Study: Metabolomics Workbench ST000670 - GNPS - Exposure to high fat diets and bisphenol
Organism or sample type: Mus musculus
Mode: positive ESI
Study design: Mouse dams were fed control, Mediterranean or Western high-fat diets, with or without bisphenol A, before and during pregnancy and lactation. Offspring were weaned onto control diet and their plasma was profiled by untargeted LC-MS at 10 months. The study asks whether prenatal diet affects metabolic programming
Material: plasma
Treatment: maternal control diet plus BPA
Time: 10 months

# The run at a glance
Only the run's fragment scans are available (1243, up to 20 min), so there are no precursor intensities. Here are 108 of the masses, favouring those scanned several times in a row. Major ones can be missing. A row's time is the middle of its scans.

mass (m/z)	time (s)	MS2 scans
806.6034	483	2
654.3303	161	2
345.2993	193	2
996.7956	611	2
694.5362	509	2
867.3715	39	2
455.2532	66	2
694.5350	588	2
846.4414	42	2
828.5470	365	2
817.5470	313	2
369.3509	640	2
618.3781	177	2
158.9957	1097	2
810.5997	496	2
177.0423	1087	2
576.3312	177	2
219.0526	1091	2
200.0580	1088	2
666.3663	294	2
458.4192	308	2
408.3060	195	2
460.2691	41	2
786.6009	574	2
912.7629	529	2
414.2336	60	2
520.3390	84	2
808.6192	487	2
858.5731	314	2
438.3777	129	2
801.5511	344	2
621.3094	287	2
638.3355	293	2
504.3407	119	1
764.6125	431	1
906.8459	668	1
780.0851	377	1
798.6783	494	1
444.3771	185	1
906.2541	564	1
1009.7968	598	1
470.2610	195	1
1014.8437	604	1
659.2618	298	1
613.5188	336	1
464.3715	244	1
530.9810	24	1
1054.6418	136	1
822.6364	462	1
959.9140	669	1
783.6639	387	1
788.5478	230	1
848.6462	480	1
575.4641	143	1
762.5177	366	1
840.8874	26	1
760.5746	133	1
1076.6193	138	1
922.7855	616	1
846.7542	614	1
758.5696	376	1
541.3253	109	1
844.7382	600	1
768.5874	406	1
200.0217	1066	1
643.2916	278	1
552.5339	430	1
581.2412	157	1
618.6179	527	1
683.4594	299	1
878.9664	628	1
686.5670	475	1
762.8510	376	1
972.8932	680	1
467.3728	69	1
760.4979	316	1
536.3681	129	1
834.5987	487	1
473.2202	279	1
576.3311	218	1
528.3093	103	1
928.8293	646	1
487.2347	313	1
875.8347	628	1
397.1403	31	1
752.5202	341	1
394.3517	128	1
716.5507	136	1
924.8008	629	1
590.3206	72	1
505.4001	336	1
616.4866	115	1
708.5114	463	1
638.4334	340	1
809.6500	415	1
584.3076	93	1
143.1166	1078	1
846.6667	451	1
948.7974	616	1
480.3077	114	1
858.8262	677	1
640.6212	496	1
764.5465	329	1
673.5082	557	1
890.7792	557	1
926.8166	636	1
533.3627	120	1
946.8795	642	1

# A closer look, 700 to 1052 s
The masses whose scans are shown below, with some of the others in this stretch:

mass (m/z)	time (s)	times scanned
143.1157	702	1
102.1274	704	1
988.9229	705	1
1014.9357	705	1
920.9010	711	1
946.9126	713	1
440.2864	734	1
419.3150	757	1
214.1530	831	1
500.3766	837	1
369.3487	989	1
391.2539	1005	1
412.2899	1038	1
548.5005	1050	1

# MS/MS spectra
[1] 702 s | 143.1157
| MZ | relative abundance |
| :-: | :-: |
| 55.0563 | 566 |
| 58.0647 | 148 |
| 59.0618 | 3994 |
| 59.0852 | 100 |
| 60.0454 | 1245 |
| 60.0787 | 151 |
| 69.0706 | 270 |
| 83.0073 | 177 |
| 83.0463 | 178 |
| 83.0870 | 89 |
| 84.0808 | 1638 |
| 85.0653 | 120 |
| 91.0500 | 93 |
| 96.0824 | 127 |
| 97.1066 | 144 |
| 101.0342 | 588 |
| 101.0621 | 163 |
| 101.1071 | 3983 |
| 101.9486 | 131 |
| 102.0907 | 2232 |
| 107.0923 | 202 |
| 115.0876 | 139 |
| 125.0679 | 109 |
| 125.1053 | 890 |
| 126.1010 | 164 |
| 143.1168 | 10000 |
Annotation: Mass differences fit H2O to 125.1053. Low-mass fragments fit 101.1071 C5H13N2+.

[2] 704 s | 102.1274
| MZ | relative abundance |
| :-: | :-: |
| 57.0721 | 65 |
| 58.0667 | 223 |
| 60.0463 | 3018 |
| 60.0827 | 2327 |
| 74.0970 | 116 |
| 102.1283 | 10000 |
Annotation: Tentative composition C6H16N+.

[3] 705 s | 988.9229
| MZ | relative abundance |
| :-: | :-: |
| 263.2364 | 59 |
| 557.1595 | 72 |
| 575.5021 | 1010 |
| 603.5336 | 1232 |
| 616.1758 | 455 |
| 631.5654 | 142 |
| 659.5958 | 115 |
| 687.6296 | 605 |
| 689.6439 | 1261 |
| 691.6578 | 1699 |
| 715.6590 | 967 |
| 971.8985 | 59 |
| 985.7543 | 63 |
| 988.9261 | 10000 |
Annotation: [M+NH4]+ of TG 60:2, C63H118O6 (rule-based lipid annotation).
Peaks:
- 988.9261 precursor
- 715.6590 C47H87O4+
- 691.6578 C45H87O4+
- 689.6439 C45H85O4+
- 687.6296 C45H83O4+
- 659.5958 C43H79O4+
- 631.5654 C41H75O4+
- 603.5336 C39H71O4+
- 575.5021 C37H67O4+

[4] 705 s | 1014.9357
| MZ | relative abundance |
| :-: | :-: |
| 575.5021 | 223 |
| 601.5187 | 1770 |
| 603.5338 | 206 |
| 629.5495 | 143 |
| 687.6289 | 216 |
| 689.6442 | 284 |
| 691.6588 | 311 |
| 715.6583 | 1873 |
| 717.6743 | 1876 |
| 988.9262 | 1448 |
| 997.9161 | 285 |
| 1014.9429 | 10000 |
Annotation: Tentative composition C65H124NO6+.
Peaks:
- 1014.9429 precursor
- 997.9161 C65H121O6+
- 988.9262 C63H122NO6+
- 717.6743 C47H89O4+
- 715.6583 C47H87O4+
- 691.6588 C45H87O4+
- 689.6442 C45H85O4+
- 687.6289 C45H83O4+
- 629.5495 C41H73O4+
- 603.5338 C39H71O4+
- 601.5187 C39H69O4+
- 575.5021 C37H67O4+

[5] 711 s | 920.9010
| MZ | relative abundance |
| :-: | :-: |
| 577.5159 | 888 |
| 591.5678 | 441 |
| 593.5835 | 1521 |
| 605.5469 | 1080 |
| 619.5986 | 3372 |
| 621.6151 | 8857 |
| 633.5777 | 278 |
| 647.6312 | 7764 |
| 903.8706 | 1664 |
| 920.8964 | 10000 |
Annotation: Tentative composition C59H118NO5+.
Peaks:
- 920.8964 precursor
- 903.8706 C59H115O5+
- 647.6312 C43H83O3+
- 621.6151 C41H81O3+
- 619.5986 C41H79O3+
- 593.5835 C39H77O3+
- 591.5678 C39H75O3+

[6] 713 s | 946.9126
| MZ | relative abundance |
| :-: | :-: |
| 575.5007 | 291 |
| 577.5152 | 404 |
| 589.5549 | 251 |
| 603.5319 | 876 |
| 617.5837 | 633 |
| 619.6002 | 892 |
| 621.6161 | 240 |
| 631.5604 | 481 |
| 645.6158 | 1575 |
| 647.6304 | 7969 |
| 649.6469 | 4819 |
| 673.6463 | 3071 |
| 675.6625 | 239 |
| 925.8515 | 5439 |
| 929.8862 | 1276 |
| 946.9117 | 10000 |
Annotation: Tentative composition C61H120NO5+.
Peaks:
- 946.9117 precursor
- 929.8862 C61H117O5+
- 673.6463 C45H85O3+
- 649.6469 C43H85O3+
- 647.6304 C43H83O3+
- 645.6158 C43H81O3+
- 619.6002 C41H79O3+
- 617.5837 C41H77O3+
- 577.5152 C37H69O4+

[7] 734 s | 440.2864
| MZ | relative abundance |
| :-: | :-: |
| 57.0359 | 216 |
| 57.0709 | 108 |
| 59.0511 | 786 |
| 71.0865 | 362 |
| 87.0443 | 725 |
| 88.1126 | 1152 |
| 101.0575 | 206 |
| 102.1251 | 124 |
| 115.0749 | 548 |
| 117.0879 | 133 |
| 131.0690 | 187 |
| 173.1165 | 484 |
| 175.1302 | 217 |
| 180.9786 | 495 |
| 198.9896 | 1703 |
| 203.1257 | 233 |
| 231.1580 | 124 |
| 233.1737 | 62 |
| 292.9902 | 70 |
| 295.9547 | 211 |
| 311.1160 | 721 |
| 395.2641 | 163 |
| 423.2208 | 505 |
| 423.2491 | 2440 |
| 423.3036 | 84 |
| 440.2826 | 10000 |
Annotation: Low-mass fragments fit 88.1126 C5H14N+, 87.0443 C4H7O2+.

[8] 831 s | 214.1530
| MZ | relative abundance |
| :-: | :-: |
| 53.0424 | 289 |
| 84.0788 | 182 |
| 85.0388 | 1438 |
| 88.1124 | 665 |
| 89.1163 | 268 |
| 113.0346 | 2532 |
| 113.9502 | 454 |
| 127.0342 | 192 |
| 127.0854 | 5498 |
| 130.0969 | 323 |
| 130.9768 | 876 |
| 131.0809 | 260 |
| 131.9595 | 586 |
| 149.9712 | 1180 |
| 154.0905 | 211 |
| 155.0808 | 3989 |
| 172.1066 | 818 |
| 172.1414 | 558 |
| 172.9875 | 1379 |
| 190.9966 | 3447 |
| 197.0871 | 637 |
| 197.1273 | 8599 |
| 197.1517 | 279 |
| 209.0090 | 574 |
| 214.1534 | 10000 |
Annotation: Likely formula C10H19N3O2 ([M+H]+, ion C10H20N3O2+).
Peaks:
- 214.1534 precursor
- 197.1273 C10H17N2O2+
- 172.1066 C7H14N3O2+
- 155.0808 C7H11N2O2+
- 127.0854 C6H11N2O+
- 113.0346 C4H5N2O2+
- 88.1124 C5H14N+
- 85.0388 C3H5N2O+

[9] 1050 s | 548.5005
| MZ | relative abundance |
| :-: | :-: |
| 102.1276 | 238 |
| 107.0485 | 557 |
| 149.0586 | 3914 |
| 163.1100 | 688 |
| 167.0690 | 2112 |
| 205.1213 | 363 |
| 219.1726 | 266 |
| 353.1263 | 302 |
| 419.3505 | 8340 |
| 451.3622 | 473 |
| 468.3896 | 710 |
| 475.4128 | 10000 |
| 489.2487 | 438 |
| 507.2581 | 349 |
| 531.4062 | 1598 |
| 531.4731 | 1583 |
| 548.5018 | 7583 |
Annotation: [M+NH4]+ of C35H62O3; probably Irganox 1076, CCCCCCCCCCCCCCCCCCOC(=O)CCc1cc(C(C)(C)C)c(O)c(C(C)(C)C)c1 or a near isomer. Class: Fatty Acyls.
Peaks:
- 548.5018 precursor
- 531.4731 C35H63O3+
- 475.4128 C31H55O3+
- 419.3505 C27H47O3+
- 167.0690 C9H11O3+
- 149.0586 C9H9O2+
- 107.0485 C7H7O+

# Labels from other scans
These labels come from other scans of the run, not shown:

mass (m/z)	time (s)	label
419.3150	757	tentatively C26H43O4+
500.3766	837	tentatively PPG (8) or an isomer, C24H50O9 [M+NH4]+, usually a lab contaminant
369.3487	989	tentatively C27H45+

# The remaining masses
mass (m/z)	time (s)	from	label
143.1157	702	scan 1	no label
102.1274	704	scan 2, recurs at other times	tentatively C6H16N+ (perhaps background, or a peak's tail)
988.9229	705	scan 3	TG 60:2, C63H118O6 [M+NH4]+
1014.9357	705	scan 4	tentatively C65H124NO6+
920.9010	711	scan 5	tentatively C59H118NO5+
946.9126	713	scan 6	tentatively C61H120NO5+
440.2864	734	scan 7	no label
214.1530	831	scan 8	probably C10H19N3O2 [M+H]+
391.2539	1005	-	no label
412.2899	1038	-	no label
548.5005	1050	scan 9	likely Irganox 1076 or an isomer, C35H62O3 [M+NH4]+, usually a lab contaminant